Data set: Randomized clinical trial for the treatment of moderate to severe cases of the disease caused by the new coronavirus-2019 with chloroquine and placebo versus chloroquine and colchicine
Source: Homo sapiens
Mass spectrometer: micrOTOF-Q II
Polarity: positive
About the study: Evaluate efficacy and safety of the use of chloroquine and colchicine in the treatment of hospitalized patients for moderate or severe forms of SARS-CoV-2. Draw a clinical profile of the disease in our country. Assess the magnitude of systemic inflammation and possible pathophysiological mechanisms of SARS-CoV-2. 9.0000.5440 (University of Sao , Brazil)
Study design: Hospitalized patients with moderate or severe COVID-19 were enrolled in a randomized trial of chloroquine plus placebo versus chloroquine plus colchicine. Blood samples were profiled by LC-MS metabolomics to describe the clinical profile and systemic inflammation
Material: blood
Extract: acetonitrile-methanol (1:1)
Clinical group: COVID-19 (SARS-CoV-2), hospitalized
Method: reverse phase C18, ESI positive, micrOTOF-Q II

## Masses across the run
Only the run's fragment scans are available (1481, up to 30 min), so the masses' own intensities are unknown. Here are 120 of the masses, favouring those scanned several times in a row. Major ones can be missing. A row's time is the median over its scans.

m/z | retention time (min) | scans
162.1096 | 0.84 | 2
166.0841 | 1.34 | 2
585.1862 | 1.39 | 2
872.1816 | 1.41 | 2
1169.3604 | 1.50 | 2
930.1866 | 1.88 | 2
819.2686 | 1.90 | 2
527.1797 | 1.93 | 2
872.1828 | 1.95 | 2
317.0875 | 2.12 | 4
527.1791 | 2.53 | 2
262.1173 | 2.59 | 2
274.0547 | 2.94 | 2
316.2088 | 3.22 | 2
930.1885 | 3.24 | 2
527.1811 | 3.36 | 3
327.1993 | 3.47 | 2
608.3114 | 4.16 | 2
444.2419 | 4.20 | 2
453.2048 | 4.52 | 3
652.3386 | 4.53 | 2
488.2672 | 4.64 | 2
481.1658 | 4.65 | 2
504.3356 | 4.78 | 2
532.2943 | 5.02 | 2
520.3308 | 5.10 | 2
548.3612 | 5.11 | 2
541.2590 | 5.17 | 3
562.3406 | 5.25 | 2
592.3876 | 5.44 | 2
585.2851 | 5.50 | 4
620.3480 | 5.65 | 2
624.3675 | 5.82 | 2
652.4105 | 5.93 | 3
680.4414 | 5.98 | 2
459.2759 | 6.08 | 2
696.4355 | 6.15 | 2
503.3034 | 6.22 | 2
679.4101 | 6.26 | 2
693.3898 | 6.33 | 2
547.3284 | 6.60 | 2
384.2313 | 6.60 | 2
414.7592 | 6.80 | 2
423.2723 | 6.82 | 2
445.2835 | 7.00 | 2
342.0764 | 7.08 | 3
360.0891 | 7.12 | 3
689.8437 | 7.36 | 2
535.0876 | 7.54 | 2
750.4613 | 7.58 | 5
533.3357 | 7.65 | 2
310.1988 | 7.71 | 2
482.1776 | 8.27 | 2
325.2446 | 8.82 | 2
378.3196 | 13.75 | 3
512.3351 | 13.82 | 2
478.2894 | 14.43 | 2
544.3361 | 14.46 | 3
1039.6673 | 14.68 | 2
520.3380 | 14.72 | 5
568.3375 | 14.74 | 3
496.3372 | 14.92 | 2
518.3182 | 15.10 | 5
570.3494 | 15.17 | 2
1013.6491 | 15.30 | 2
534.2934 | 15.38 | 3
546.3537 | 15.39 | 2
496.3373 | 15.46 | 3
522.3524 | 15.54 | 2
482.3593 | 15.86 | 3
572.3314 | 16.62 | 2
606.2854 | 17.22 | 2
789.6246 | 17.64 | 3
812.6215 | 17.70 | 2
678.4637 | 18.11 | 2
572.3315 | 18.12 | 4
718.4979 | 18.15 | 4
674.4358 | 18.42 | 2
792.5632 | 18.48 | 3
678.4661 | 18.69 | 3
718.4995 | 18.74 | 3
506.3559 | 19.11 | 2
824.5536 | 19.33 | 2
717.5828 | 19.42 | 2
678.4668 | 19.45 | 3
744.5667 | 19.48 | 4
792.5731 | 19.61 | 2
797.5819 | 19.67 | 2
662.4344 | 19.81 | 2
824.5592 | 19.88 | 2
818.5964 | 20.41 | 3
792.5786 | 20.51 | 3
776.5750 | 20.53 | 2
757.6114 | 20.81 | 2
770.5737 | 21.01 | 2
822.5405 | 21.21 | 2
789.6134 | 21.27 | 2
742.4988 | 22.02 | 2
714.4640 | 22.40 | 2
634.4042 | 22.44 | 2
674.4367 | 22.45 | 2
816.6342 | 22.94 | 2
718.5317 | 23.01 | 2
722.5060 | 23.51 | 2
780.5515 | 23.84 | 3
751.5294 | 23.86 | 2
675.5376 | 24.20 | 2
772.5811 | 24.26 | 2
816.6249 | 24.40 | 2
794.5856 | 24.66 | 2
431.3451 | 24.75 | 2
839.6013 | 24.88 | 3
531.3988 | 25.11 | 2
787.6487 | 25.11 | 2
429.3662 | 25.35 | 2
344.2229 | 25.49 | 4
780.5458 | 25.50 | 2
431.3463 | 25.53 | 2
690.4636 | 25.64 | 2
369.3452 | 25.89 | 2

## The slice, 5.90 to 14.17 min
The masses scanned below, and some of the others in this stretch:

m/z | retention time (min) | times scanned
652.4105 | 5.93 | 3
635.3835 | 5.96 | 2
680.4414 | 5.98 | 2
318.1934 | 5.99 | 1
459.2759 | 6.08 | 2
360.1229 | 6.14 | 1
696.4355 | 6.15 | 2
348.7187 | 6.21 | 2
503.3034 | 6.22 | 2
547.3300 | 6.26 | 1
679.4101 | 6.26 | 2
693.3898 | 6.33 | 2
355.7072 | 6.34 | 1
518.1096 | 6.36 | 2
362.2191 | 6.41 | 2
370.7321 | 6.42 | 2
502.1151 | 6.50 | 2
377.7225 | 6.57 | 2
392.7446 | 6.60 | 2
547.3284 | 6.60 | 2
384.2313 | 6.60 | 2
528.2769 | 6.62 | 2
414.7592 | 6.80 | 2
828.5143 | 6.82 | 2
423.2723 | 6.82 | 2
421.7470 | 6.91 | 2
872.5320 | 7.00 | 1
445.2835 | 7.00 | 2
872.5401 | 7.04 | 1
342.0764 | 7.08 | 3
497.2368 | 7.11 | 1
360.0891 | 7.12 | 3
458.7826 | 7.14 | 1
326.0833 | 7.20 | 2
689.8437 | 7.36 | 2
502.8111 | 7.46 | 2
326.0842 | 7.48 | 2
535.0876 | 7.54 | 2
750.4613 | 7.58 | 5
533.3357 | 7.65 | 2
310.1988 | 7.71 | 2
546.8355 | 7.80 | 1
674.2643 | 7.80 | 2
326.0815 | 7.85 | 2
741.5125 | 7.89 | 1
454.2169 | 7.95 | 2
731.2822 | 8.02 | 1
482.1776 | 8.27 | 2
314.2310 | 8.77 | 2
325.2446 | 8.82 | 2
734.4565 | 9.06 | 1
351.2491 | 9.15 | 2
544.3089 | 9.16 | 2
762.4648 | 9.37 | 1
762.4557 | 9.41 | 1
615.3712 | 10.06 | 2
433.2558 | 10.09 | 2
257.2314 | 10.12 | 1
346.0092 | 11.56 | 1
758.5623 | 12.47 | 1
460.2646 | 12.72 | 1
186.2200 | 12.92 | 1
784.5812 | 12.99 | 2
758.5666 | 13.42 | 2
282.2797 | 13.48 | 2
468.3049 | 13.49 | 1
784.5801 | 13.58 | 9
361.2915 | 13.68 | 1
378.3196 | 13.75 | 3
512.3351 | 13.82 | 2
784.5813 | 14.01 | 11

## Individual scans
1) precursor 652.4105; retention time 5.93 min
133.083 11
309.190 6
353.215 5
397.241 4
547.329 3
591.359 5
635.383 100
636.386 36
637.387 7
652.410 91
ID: Likely HO-PEG14-OH, OCCOCCOCCOCCOCCOCCOCCOCCOCCOCCOCCOCCOCCOCCO (C28H58O15, [M+NH4]+). Estimated probability 0.79. Class: Organooxygen compounds.
Candidates for C28H58O15 [M+NH4]+, with the chance of each:
- HO-PEG14-OH, OCCOCCOCCOCCOCCOCCOCCOCCOCCOCCOCCOCCOCCOCCO, p=79%
- not listed, p=21%
Peak assignments:
- m/z 309.190 C14H29O7+ (*CCOCCOCCOCCOCCOCCOCCO)
- m/z 353.215 C16H33O8+ (*CCOCCOCCOCCOCCOCCOCCOCCO)
- m/z 591.359 C26H55O14+ (*OCCOCCOCCOCCOCCOCCOCCOCCOCCOCCOCCOCCOCCO)
- m/z 635.383 C28H59O15+ (NH3 lost)
- m/z 652.410 precursor

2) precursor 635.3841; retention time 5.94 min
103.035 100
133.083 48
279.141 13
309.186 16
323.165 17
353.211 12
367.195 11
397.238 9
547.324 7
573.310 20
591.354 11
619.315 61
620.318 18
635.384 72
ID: Appears at about the same time as scan 1, and together they fit one molecule, C28H58O15, as [M+NH4]+ there and [M+H]+ here. The ion is then C28H59O15+.

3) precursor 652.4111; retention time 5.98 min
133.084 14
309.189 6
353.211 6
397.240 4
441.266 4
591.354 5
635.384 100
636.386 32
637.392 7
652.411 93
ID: Likely HO-PEG14-OH, OCCOCCOCCOCCOCCOCCOCCOCCOCCOCCOCCOCCOCCOCCO (C28H58O15, [M+NH4]+). Estimated probability 0.79. Class: Organooxygen compounds.
Candidates for C28H58O15 [M+NH4]+, with the chance of each:
- HO-PEG14-OH, OCCOCCOCCOCCOCCOCCOCCOCCOCCOCCOCCOCCOCCOCCO, p=79%
- not listed, p=21%
Peak assignments:
- m/z 309.189 C14H29O7+ (*CCOCCOCCOCCOCCOCCOCCO)
- m/z 353.211 C23H29O3+
- m/z 591.354 C26H55O14+ (*OCCOCCOCCOCCOCCOCCOCCOCCOCCOCCOCCOCCOCCO)
- m/z 635.384 C28H59O15+ (NH3 lost)
- m/z 652.411 precursor

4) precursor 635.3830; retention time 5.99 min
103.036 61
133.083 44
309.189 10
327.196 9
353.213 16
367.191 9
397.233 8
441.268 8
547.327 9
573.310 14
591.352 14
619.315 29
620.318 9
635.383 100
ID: Comes out with scan 1, and the two masses fit one molecule, C28H58O15, as [M+NH4]+ there and [M+H]+ here. So this ion is probably C28H59O15+.

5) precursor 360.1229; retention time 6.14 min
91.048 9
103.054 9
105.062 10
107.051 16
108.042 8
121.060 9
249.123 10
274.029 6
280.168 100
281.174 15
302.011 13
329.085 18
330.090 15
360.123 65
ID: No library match. Ranked ion formulas (unconfirmed): C19H22NO4S+, score 0.11. Precursor loses SO3 to 280.168.

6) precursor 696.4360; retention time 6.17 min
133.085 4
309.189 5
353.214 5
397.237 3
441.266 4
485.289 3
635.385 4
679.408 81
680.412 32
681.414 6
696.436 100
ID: [M+NH4]+ of C30H62O16; best candidate, uncertain: HO-PEG15-OH, OCCOCCOCCOCCOCCOCCOCCOCCOCCOCCOCCOCCOCCOCCOCCO. Estimated probability 0.57.
Candidates for C30H62O16 [M+NH4]+, with the chance of each:
- HO-PEG15-OH, OCCOCCOCCOCCOCCOCCOCCOCCOCCOCCOCCOCCOCCOCCOCCO, p=57%
- not listed, p=43%
Peak assignments:
- m/z 133.085 C6H13O3+
- m/z 309.189 C14H29O7+
- m/z 353.214 C16H33O8+
- m/z 635.385 C28H59O15+ (C2H7NO lost)
- m/z 679.408 C30H63O16+ (NH3 lost)
- m/z 696.436 precursor

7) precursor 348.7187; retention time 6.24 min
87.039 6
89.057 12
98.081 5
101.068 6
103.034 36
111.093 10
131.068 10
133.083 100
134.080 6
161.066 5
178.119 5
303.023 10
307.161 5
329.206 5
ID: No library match. No formula scored well. Fragments with one fitting formula: 134.080 C5H12NO3+, 111.093 C6H11N2+.

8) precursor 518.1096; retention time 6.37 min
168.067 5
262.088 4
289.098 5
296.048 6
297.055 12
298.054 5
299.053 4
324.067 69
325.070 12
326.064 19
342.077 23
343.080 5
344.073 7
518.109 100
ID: Tentatively 1-hydroxymidazolam beta-glucuronide, O=C(O)C1OC(OCc2ncc3n2-c2ccc(Cl)cc2C(c2ccccc2F)=NC3)C(O)C(O)C1O or a related isomer (C24H21ClFN3O7, [M+H]+). Estimated probability 0.66. Class: Benzodiazepines.
Peak assignments:
- m/z 262.088 C14H13FNO3+
- m/z 298.054 C16H10ClFN3+
- m/z 518.109 precursor

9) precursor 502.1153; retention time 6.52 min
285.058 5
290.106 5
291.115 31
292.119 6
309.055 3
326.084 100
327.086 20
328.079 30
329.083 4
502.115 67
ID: [M+H]+ of C24H21ClFN3O6; best candidate, uncertain: Cc1n2c(c[n+]1C1OC(C(=O)[O-])C(O)C(O)C1O)CN=C(c1ccccc1F)c1cc(Cl)ccc1-2. Estimated probability 0.68. Class: Benzodiazepines.
Candidates for C24H21ClFN3O6 [M+H]+, with the chance of each:
- Cc1n2c(c[n+]1C1OC(C(=O)[O-])C(O)C(O)C1O)CN=C(c1ccccc1F)c1cc(Cl)ccc1-2, p=68%
- not listed, p=32%
Peak assignments:
- m/z 285.058 C16H11ClFN2+
- m/z 326.084 C18H14ClFN3+
- m/z 328.079 C17H14NO6+
- m/z 502.115 precursor

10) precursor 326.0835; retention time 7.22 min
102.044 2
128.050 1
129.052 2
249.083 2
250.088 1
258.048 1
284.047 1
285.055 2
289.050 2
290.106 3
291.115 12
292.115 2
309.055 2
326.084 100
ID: Level 3: C18H13ClFN3 | [M+H]+ | Midazolam or isomer | Cc1ncc2n1-c1ccc(Cl)cc1C(c1ccccc1F)=NC2.
Peak assignments:
- m/z 249.083 C16H10FN2+ (C2H4ClN lost)
- m/z 258.048 C15H10ClFN+ (C3H4N2 lost)
- m/z 285.055 C16H11ClFN2+ (C2H3N lost)
- m/z 290.106 C18H13FN3+ (HCl lost)
- m/z 309.055 C18H11ClFN2+ (NH3 lost)
- m/z 326.084 precursor

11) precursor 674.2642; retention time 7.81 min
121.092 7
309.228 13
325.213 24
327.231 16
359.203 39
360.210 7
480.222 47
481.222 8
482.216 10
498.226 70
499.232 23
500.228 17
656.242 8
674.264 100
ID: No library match. Ranked ion formulas (unconfirmed): C30H44NO16+, score 0.34.

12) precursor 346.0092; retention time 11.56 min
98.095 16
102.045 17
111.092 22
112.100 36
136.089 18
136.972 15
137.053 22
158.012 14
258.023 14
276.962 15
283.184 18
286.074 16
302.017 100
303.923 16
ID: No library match. No formula scored well. Fragments with one fitting formula: 111.092 C6H11N2+, 98.095 C6H12N+.

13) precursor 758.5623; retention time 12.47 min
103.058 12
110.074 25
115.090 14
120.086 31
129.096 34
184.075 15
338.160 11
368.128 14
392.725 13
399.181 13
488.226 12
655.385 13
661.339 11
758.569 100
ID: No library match. No formula scored well.

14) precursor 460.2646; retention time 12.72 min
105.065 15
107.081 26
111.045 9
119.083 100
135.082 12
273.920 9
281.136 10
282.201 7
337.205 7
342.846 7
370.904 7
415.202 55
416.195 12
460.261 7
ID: Best ion formula, uncertain: C26H38NO6+. Some main peaks are unassigned, so the spectrum may be mixed.

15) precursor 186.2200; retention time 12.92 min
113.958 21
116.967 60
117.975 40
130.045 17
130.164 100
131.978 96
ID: Best ion formula, uncertain: C12H28N+. Some main peaks are unassigned, so the spectrum may be mixed.

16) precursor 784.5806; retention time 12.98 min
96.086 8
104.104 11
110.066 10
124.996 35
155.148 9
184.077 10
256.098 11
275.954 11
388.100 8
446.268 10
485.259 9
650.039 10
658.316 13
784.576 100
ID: Best ion formula, uncertain: C44H83NO8P+.

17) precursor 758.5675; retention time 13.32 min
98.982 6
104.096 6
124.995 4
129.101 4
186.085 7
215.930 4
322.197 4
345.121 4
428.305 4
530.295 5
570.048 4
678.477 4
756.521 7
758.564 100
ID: Best ion formula, uncertain: C42H81NO8P+. This scan alone may not settle the call.

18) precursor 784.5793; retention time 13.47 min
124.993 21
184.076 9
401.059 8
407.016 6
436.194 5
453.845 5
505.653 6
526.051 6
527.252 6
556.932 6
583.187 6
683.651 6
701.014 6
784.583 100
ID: Best ion formula, uncertain: C44H83NO8P+.

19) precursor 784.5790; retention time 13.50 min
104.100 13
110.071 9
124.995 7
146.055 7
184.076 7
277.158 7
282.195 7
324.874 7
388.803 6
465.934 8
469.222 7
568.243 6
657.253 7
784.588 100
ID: Best ion formula, uncertain: C44H83NO8P+. This scan alone may not settle the call.

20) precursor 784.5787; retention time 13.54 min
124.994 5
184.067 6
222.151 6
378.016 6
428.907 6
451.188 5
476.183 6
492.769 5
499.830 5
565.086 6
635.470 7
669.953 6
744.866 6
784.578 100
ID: Best ion formula, uncertain: C44H83NO8P+. This scan alone may not settle the call.

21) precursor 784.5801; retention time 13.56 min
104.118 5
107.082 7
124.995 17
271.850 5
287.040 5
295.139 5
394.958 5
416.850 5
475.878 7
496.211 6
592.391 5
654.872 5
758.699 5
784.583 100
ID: Best ion formula, uncertain: C44H83NO8P+. This scan alone may not settle the call.

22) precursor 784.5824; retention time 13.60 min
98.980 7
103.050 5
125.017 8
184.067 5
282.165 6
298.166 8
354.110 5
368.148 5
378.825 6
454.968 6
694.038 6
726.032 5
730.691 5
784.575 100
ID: Best ion formula, uncertain: C44H83NO8P+.

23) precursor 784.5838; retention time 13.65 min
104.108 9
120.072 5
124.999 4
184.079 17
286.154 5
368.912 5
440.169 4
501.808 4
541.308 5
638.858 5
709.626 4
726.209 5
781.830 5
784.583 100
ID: Best ion formula, uncertain: C44H83NO8P+.

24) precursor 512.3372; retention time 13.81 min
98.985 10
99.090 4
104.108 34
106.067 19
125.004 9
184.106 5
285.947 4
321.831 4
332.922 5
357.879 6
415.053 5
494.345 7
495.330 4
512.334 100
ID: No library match. No formula scored well. Fragments with one fitting formula: 104.108 C5H14NO+, 99.090 C5H11N2+. Possible markers: 104.108 (choline).

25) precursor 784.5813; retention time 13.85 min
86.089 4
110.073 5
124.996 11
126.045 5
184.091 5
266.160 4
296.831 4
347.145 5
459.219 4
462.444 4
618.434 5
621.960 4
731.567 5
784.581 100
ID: Best ion formula, uncertain: C44H83NO8P+.

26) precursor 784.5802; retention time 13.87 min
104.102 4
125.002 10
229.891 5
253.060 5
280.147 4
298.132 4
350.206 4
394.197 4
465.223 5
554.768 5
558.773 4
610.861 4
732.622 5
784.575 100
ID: Best ion formula, uncertain: C44H83NO8P+.

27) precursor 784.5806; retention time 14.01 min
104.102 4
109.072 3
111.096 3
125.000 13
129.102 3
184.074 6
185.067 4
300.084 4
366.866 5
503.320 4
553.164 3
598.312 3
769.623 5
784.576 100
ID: C44H83NO8P+; most likely C44H82NO8P as [M+H]+. No structure assigned.

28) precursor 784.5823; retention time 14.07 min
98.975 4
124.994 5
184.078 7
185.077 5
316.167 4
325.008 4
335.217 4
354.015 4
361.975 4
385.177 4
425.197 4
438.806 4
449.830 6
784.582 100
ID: Best ion formula, uncertain: C44H83NO8P+.

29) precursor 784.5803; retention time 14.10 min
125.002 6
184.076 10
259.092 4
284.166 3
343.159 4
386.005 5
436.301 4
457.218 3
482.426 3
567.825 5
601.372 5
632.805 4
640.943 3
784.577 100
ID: A weak lead: PC 36:3, C44H82NO8P, [M+H]+.

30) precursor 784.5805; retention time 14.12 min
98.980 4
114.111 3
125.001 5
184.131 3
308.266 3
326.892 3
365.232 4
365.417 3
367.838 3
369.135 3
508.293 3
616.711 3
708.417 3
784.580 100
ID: A weak lead: PC 36:3, C44H82NO8P, [M+H]+.

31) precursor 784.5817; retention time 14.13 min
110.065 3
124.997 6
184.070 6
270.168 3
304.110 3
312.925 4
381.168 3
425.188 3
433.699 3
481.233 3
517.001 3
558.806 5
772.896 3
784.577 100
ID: Best ion formula, uncertain: C44H83NO8P+.

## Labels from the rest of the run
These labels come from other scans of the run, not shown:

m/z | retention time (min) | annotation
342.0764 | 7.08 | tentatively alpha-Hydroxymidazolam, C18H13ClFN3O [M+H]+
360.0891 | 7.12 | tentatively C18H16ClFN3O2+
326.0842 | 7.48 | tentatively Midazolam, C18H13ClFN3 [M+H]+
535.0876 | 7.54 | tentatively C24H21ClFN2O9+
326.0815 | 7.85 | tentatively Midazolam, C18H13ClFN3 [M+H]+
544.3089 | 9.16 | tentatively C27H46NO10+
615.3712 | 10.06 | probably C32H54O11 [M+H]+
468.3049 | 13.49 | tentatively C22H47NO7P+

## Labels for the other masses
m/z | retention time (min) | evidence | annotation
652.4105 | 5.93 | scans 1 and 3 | likely HO-PEG14-OH, C28H58O15 [M+NH4]+, usually a lab contaminant
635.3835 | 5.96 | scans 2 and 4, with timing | probably [M+H]+ of the molecule that gives 652.4105 (likely HO-PEG14-OH), usually a lab contaminant
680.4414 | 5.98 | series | likely a PEG-type polymer or detergent, in a series with steps of C2H4O
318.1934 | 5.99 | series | likely a PEG-type polymer or detergent, in a series with steps of C2H4O
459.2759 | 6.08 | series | likely a PEG-type polymer or detergent, in a series with steps of C2H4O
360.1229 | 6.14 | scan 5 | unknown
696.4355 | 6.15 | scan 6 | tentatively HO-PEG15-OH, C30H62O16 [M+NH4]+, usually a lab contaminant
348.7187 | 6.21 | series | likely a PEG-type polymer or detergent, in a series with steps of C2H4O
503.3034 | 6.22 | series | likely a PEG-type polymer or detergent, in a series with steps of C2H4O
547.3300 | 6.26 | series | likely a PEG-type polymer or detergent, in a series with steps of C2H4O
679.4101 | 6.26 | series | likely a PEG-type polymer or detergent, in a series with steps of C2H4O
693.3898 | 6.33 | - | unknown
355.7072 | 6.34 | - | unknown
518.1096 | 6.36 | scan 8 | tentatively 1-hydroxymidazolam beta-glucuronide or an isomer, C24H21ClFN3O7 [M+H]+
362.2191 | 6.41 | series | likely a PEG-type polymer or detergent, in a series with steps of C2H4O
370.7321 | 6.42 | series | likely a PEG-type polymer or detergent, in a series with steps of C2H4O
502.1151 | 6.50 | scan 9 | tentatively Cc1n2c(c[n+]1C1OC(C(=O)[O-])C(O)C(O)C1O)CN=C(c1ccccc1F)c1cc(Cl)ccc1-2, C24H21ClFN3O6 [M+H]+
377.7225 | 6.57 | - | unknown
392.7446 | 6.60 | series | likely a PEG-type polymer or detergent, in a series with steps of C2H4O
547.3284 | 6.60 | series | likely a PEG-type polymer or detergent, in a series with steps of C2H4O
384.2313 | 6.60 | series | likely a PEG-type polymer or detergent, in a series with steps of C2H4O
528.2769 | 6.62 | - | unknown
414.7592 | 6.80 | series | likely a PEG-type polymer or detergent, in a series with steps of C2H4O
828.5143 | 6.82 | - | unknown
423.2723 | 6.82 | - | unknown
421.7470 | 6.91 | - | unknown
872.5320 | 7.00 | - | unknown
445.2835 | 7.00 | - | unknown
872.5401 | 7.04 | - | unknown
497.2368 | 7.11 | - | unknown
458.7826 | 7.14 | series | likely a PEG-type polymer or detergent, in a series with steps of C2H4O
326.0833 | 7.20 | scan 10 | tentatively Midazolam or an isomer, C18H13ClFN3 [M+H]+
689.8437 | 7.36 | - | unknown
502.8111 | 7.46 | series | likely a PEG-type polymer or detergent, in a series with steps of C2H4O
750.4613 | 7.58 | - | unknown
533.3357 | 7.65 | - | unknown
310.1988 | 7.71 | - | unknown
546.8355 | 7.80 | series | likely a PEG-type polymer or detergent, in a series with steps of C2H4O
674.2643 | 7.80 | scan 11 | unknown
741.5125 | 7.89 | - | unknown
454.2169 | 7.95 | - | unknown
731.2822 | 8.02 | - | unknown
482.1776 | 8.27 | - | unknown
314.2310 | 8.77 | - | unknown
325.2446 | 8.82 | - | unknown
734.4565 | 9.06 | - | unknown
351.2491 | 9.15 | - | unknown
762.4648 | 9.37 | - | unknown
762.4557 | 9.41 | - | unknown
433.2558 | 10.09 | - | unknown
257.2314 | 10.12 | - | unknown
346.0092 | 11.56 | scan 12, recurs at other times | unknown (perhaps background, or a peak's tail)
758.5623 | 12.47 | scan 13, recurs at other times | unknown (perhaps background, or a peak's tail)
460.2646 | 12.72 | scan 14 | tentatively C26H38NO6+ (the spectrum may be mixed)
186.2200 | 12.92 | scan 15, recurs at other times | tentatively C12H28N+ (the spectrum may be mixed) (perhaps background, or a peak's tail)
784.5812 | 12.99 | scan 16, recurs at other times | tentatively C44H83NO8P+ (perhaps background, or a peak's tail)
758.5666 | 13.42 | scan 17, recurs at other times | tentatively C42H81NO8P+ (perhaps background, or a peak's tail)
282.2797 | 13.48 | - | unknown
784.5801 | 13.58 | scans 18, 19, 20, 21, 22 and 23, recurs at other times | tentatively C44H83NO8P+ (perhaps background, or a peak's tail)
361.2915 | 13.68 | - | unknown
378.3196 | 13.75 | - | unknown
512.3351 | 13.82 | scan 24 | unknown
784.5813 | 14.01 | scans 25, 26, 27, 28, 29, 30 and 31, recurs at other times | tentatively PC 36:3, C44H82NO8P [M+H]+ (perhaps background, or a peak's tail)

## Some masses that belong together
- At 5.93 min, 2 masses probably come from one molecule, likely HO-PEG14-OH (C28H58O15), usually a lab contaminant: 652.4105 [M+NH4]+ and 635.3835 [M+H]+.